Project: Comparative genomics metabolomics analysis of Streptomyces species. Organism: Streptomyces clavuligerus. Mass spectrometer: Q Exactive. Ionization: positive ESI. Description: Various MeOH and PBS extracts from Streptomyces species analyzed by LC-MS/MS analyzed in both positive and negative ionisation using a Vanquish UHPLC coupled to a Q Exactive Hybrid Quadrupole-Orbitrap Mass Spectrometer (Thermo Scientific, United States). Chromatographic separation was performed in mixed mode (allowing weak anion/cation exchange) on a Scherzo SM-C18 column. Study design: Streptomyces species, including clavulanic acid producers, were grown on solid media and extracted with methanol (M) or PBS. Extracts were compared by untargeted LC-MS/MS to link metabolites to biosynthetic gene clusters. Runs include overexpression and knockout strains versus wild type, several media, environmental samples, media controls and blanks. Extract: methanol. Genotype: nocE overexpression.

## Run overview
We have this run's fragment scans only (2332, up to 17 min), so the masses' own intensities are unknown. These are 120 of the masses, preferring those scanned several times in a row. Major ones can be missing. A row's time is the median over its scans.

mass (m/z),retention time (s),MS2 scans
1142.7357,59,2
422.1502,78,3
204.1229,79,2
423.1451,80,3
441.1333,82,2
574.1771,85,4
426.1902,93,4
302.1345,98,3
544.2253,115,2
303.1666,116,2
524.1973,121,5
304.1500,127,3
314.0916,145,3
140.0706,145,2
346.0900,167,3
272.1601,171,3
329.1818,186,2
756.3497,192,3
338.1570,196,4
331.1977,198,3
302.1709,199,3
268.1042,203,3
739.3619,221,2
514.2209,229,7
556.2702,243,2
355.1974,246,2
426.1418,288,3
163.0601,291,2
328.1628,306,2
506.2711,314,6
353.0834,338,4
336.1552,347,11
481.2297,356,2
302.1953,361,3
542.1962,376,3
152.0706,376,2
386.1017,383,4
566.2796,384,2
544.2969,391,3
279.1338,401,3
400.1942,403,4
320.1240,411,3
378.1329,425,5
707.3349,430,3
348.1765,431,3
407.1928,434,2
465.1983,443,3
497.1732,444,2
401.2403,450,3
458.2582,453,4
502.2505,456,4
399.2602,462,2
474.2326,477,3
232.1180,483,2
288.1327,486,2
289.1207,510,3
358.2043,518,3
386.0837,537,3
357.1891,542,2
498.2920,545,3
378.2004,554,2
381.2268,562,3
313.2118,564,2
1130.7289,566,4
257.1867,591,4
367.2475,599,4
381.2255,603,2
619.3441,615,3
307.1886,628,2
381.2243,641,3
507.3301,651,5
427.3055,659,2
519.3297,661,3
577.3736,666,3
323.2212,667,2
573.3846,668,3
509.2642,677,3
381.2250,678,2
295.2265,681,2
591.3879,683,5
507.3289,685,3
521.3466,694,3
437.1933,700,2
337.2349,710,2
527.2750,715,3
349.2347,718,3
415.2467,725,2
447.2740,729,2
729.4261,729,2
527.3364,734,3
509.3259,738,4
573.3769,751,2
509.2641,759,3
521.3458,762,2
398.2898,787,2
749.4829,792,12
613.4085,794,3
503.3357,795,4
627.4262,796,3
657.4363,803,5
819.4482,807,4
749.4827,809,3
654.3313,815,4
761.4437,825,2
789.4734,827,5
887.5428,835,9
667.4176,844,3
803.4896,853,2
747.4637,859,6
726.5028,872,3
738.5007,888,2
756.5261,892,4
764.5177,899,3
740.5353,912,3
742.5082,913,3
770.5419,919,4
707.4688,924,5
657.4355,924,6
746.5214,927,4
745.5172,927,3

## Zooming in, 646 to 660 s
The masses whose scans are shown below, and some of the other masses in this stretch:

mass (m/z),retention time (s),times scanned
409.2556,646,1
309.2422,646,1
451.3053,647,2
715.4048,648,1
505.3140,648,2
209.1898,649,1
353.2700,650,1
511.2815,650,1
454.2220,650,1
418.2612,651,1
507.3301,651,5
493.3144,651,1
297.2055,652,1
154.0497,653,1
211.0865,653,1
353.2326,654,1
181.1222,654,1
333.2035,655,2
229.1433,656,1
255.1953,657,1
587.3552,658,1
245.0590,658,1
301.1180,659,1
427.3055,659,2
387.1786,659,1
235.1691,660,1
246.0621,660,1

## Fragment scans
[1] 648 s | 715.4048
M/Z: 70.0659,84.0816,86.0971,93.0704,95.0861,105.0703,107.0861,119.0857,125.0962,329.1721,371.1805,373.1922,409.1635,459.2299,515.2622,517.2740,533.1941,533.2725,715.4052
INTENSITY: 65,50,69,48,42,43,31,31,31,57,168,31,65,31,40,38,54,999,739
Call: Ion formula probably C38H60NaO11+. This scan alone may not settle the call.
Assigned peaks:
93.0704: C7H9+
95.0861: C7H11+
105.0703: C8H9+
329.1721: C18H26NaO4+
371.1805: C29H23+
409.1635: C22H26NaO6+
515.2622: C27H40NaO8+
533.2725: C27H42NaO9+
715.4052: C38H60NaO11+ precursor

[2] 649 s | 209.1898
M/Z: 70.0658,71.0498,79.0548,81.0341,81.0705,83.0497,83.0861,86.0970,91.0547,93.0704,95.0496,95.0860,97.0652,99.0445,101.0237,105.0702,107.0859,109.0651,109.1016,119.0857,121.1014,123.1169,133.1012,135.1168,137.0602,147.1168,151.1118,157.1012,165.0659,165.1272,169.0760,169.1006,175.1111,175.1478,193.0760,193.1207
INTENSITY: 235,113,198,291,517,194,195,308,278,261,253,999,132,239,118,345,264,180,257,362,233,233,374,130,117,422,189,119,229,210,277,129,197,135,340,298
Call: Fragments with one fitting formula: 165.1272 C11H17O+, 151.1118 C10H15O+, 135.1168 C10H15+, 123.1169 C9H15+, 121.1014 C9H13+, 109.1016 C8H13+, 109.0651 C7H9O+, 107.0859 C8H11+, 97.0652 C6H9O+, 95.0860 C7H11+, 95.0496 C6H7O+, 93.0704 C7H9+, 83.0861 C6H11+, 83.0497 C5H7O+, 81.0705 C6H9+, 81.0341 C5H5O+.

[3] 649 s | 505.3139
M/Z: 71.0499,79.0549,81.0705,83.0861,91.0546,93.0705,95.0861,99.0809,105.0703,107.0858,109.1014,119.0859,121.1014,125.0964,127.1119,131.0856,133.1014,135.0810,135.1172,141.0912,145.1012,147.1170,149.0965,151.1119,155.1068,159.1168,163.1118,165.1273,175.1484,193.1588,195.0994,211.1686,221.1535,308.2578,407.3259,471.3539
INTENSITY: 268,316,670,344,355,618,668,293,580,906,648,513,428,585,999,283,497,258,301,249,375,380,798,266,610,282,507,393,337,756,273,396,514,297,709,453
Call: Fragments with one fitting formula: 165.1273 C11H17O+, 163.1118 C11H15O+, 159.1168 C12H15+, 155.1068 C9H15O2+, 151.1119 C10H15O+, 149.0965 C10H13O+, 147.1170 C11H15+, 145.1012 C11H13+, 141.0912 C8H13O2+, 135.1172 C10H15+, 135.0810 C9H11O+, 133.1014 C10H13+, 131.0856 C10H11+, 127.1119 C8H15O+, 125.0964 C8H13O+, 121.1014 C9H13+, 119.0859 C9H11+, 109.1014 C8H13+, 107.0858 C8H11+, 105.0703 C8H9+, 99.0809 C6H11O+, 95.0861 C7H11+, 93.0705 C7H9+, 91.0546 C7H7+, 83.0861 C6H11+.

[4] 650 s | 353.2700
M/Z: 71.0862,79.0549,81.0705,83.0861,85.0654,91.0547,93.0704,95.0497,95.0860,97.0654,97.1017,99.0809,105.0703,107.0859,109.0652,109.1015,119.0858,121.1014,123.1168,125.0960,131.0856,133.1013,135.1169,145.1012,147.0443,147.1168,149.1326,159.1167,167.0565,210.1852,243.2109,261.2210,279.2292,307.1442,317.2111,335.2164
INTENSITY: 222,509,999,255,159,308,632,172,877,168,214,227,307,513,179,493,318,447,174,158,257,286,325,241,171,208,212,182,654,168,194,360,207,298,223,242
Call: A weak lead: MG 18:3, C21H36O4, [M+H]+.
Assigned peaks:
71.0862: C5H11+
79.0549: C6H7+
81.0705: C6H9+
83.0861: C6H11+
85.0654: C5H9O+
91.0547: C7H7+
93.0704: C7H9+
95.0497: C6H7O+
95.0860: C7H11+
97.0654: C6H9O+
97.1017: C7H13+
99.0809: C6H11O+
105.0703: C8H9+
107.0859: C8H11+
109.0652: C7H9O+
109.1015: C8H13+
119.0858: C9H11+
121.1014: C9H13+
123.1168: C9H15+
125.0960: C8H13O+
131.0856: C10H11+
133.1013: C10H13+
135.1169: C10H15+
145.1012: C11H13+
147.0443: C9H7O2+
147.1168: C11H15+
149.1326: C11H17+
159.1167: C12H15+
243.2109: C18H27+
261.2210: C18H29O+

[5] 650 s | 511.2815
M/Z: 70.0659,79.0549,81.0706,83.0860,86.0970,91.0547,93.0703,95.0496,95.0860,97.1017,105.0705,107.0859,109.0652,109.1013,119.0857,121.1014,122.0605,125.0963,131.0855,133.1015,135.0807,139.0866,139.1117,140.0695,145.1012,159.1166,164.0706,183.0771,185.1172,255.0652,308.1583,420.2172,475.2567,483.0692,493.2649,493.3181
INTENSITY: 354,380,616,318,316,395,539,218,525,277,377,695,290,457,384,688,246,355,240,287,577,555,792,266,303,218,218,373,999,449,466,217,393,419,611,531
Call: C29H39N2O6+; most likely C29H38N2O6 as [M+H]+. No structure assigned. This scan alone may not settle the call.
Assigned peaks:
70.0659: C4H8N+
79.0549: C6H7+
81.0706: C6H9+
83.0860: C6H11+
86.0970: C5H12N+
91.0547: C7H7+
93.0703: C7H9+
95.0496: C6H7O+
95.0860: C7H11+
97.1017: C7H13+
105.0705: C8H9+
107.0859: C8H11+
109.0652: C7H9O+
109.1013: C8H13+
119.0857: C9H11+
121.1014: C9H13+
122.0605: C7H8NO+
125.0963: C8H13O+
131.0855: C10H11+
133.1015: C10H13+
135.0807: C9H11O+
139.0866: C7H11N2O+
139.1117: C9H15O+
145.1012: C11H13+
159.1166: C12H15+
164.0706: C9H10NO2+
183.0771: C8H11N2O3+
185.1172: C10H17O3+
255.0652: C15H11O4+
420.2172: C26H30NO4+

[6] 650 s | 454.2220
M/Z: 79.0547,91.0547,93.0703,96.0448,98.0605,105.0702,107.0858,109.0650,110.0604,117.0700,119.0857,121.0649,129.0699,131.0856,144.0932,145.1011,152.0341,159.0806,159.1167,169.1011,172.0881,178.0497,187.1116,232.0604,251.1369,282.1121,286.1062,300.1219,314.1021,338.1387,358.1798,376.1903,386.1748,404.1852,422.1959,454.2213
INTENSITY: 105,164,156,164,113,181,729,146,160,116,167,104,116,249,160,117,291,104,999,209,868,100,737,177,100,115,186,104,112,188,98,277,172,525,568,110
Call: The ion is C26H32NO6+.
Assigned peaks:
79.0547: C6H7+
91.0547: C7H7+
93.0703: C7H9+
96.0448: C5H6NO+
98.0605: C5H8NO+
105.0702: C8H9+
107.0858: C8H11+
109.0650: C7H9O+
110.0604: C6H8NO+
117.0700: C9H9+
119.0857: C9H11+
121.0649: C8H9O+
129.0699: C10H9+
131.0856: C10H11+
144.0932: C11H12+•
145.1011: C11H13+
152.0341: C7H6NO3+
159.0806: C11H11O+
159.1167: C12H15+
169.1011: C13H13+
172.0881: C12H12O+•
178.0497: C9H8NO3+
187.1116: C13H15O+
232.0604: C12H10NO4+
282.1121: C17H16NO3+
314.1021: C17H16NO5+
338.1387: C20H20NO4+
358.1798: C24H24NO2+
376.1903: C24H26NO3+
386.1748: C25H24NO3+
404.1852: C25H26NO4+
422.1959: C25H28NO5+
454.2213: C26H32NO6+ precursor

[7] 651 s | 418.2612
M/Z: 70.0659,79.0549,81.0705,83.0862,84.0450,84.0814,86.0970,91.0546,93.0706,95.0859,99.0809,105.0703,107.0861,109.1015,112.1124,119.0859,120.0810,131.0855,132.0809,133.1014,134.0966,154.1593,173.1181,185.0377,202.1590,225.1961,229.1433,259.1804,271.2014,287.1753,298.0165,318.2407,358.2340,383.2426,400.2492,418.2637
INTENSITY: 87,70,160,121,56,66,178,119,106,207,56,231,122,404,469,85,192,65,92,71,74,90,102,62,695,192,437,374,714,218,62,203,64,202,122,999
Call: Fragments with one fitting formula: 154.1593 C10H20N+, 134.0966 C9H12N+, 133.1014 C10H13+, 132.0809 C9H10N+, 131.0855 C10H11+, 120.0810 C8H10N+, 119.0859 C9H11+, 112.1124 C7H14N+, 109.1015 C8H13+, 107.0861 C8H11+, 105.0703 C8H9+, 99.0809 C6H11O+, 95.0859 C7H11+, 91.0546 C7H7+, 86.0970 C5H12N+, 84.0814 C5H10N+, 81.0705 C6H9+.

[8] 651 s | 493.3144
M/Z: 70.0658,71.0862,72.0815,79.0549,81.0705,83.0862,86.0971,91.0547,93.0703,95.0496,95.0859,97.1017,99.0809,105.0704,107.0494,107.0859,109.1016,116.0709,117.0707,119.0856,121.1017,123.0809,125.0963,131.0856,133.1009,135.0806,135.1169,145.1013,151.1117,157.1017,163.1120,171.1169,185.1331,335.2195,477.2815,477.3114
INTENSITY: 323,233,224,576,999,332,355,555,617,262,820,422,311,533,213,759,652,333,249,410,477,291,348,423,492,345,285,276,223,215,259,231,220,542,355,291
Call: Fragments with one fitting formula: 171.1169 C13H15+, 163.1120 C11H15O+, 157.1017 C12H13+, 151.1117 C10H15O+, 145.1013 C11H13+, 135.1169 C10H15+, 135.0806 C9H11O+, 133.1009 C10H13+, 131.0856 C10H11+, 125.0963 C8H13O+, 123.0809 C8H11O+, 121.1017 C9H13+, 119.0856 C9H11+, 116.0709 C5H10NO2+, 109.1016 C8H13+, 107.0859 C8H11+, 107.0494 C7H7O+, 105.0704 C8H9+, 99.0809 C6H11O+, 97.1017 C7H13+, 95.0859 C7H11+, 95.0496 C6H7O+, 93.0703 C7H9+, 91.0547 C7H7+.

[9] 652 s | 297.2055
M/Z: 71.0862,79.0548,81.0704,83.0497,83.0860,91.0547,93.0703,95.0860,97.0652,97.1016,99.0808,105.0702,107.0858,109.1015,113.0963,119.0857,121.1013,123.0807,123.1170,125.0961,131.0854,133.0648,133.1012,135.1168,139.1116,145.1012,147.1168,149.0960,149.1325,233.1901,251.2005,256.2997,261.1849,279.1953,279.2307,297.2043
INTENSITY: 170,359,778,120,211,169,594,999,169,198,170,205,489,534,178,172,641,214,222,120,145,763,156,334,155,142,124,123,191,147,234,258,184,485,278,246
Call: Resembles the [M+H-H2O]+ spectrum of FA 17:2;O (m/z 265.2162); the precursor differs by +O2. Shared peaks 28, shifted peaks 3. Ion formula C17H29O4+. The formula is firmer than the structure.
Assigned peaks:
79.0548: C6H7+
81.0704: C6H9+
83.0860: C6H11+
91.0547: C7H7+
93.0703: C7H9+
95.0860: C7H11+
97.0652: C6H9O+
97.1016: C7H13+
105.0702: C8H9+
107.0858: C8H11+
109.1015: C8H13+
119.0857: C9H11+
121.1013: C9H13+
123.0807: C8H11O+
123.1170: C9H15+
131.0854: C10H11+
133.0648: C9H9O+
133.1012: C10H13+
135.1168: C10H15+
145.1012: C11H13+
147.1168: C11H15+
149.1325: C11H17+
251.2005: C16H27O2+
261.1849: C17H25O2+
279.1953: C17H27O3+
297.2043: C17H29O4+ precursor

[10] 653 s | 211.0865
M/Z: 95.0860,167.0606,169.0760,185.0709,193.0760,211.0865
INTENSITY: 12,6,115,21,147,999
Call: Likely 1-acetyl beta carboline, CC(=O)c1nccc2c1[nH]c1ccccc12 (C13H10N2O, [M+H]+).
Ranked candidates for C13H10N2O [M+H]+:
1-acetyl beta carboline, CC(=O)c1nccc2c1[nH]c1ccccc12, p=0.74
1-(9H-pyrido[3,4-b]indol-4-yl)ethanone, CC(=O)c1cncc2[nH]c3ccccc3c12, p=0.05
not listed, p=0.21
Assigned peaks:
167.0606: C11H7N2+
169.0760: C11H9N2+
185.0709: C11H9N2O+
193.0760: C13H9N2+
211.0865: C13H11N2O+ precursor

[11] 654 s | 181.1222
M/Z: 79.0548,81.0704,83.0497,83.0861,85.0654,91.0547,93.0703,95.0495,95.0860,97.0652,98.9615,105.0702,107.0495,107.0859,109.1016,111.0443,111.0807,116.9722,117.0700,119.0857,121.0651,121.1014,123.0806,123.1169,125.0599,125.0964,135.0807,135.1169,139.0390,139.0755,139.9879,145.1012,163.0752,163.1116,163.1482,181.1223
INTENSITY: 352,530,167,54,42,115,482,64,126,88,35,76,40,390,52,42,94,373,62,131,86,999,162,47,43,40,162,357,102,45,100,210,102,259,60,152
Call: C11H17O2+; most likely C11H16O2 as [M+H]+. No structure assigned.
Assigned peaks:
79.0548: C6H7+
81.0704: C6H9+
83.0497: C5H7O+
83.0861: C6H11+
85.0654: C5H9O+
91.0547: C7H7+
93.0703: C7H9+
95.0495: C6H7O+
95.0860: C7H11+
97.0652: C6H9O+
105.0702: C8H9+
107.0859: C8H11+
109.1016: C8H13+
111.0443: C6H7O2+
111.0807: C7H11O+
117.0700: C9H9+
119.0857: C9H11+
121.0651: C8H9O+
121.1014: C9H13+
123.0806: C8H11O+
123.1169: C9H15+
125.0599: C7H9O2+
125.0964: C8H13O+
135.0807: C9H11O+
135.1169: C10H15+
139.0755: C8H11O2+
145.1012: C11H13+
163.1116: C11H15O+
181.1223: C11H17O2+ precursor

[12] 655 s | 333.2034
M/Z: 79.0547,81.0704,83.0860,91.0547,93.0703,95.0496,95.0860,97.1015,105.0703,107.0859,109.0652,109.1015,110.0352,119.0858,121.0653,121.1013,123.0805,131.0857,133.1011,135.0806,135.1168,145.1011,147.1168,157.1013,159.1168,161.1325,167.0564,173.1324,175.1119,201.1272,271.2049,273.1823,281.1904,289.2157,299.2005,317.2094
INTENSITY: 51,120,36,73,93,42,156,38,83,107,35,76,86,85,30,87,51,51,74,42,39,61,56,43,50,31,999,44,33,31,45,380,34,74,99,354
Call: Ion formula probably C18H30NaO4+.

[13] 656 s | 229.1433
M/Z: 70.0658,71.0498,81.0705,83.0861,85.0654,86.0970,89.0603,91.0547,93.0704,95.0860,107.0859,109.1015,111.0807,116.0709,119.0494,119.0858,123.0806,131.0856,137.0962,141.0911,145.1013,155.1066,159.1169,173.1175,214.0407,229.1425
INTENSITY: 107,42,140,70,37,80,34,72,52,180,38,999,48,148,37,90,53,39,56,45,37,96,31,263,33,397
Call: Fragments with one fitting formula: 173.1175 C9H17O3+, 155.1066 C9H15O2+, 137.0962 C9H13O+, 123.0806 C8H11O+, 109.1015 C8H13+, 95.0860 C7H11+, 93.0704 C7H9+, 86.0970 C5H12N+, 83.0861 C6H11+.

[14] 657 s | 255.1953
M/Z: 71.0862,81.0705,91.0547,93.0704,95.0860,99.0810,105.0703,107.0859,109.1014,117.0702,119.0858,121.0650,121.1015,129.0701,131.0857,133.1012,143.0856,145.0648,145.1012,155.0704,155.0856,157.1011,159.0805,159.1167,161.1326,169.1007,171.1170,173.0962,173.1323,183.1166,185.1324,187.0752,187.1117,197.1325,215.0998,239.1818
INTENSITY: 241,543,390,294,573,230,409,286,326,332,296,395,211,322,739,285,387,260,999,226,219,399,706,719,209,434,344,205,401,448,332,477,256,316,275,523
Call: Ion formula probably C15H27O3+.
Assigned peaks:
71.0862: C5H11+
81.0705: C6H9+
91.0547: C7H7+
93.0704: C7H9+
95.0860: C7H11+
99.0810: C6H11O+
105.0703: C8H9+
107.0859: C8H11+
109.1014: C8H13+
117.0702: C9H9+
119.0858: C9H11+
121.0650: C8H9O+
121.1015: C9H13+
129.0701: C10H9+
131.0857: C10H11+
133.1012: C10H13+
155.0704: C8H11O3+
157.1011: C12H13+
159.1167: C12H15+
161.1326: C12H17+
171.1170: C13H15+
173.1323: C13H17+
185.1324: C14H17+

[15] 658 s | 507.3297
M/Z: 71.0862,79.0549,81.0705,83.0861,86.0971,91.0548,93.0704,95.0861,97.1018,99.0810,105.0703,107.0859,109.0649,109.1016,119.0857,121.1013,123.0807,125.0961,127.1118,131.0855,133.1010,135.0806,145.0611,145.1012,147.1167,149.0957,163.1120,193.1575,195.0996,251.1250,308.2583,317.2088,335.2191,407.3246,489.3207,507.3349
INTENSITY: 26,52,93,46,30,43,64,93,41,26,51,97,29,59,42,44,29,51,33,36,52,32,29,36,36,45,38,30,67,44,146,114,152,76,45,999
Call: Mass differences fit H2O to 489.3207. Fragments with one fitting formula: 163.1120 C11H15O+, 147.1167 C11H15+, 145.1012 C11H13+, 145.0611 C5H9N2O3+, 135.0806 C9H11O+, 133.1010 C10H13+, 131.0855 C10H11+, 127.1118 C8H15O+, 125.0961 C8H13O+, 123.0807 C8H11O+, 121.1013 C9H13+, 119.0857 C9H11+, 109.1016 C8H13+, 109.0649 C7H9O+, 107.0859 C8H11+, 105.0703 C8H9+, 99.0810 C6H11O+, 97.1018 C7H13+, 95.0861 C7H11+, 93.0704 C7H9+, 91.0548 C7H7+, 83.0861 C6H11+.

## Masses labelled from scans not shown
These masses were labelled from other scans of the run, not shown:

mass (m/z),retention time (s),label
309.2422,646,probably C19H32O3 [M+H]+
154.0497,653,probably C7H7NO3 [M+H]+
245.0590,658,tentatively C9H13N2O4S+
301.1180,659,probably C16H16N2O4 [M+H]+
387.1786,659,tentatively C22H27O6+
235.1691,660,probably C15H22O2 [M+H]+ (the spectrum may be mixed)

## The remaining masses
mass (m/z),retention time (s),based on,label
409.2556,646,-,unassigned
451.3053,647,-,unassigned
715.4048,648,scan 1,tentatively C38H60NaO11+
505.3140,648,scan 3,unassigned
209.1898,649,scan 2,unassigned
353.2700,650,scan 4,"tentatively MG 18:3, C21H36O4 [M+H]+"
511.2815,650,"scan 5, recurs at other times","probably C29H38N2O6 [M+H]+ (perhaps background, or a peak's tail)"
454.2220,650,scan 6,C26H32NO6+
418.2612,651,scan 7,unassigned
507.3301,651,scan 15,unassigned
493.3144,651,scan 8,unassigned
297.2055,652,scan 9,C17H29O4+
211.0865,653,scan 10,"likely 1-acetyl beta carboline, C13H10N2O [M+H]+"
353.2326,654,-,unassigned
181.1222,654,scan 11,probably C11H16O2 [M+H]+
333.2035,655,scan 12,tentatively C18H30NaO4+
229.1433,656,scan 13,unassigned
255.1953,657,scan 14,tentatively C15H27O3+
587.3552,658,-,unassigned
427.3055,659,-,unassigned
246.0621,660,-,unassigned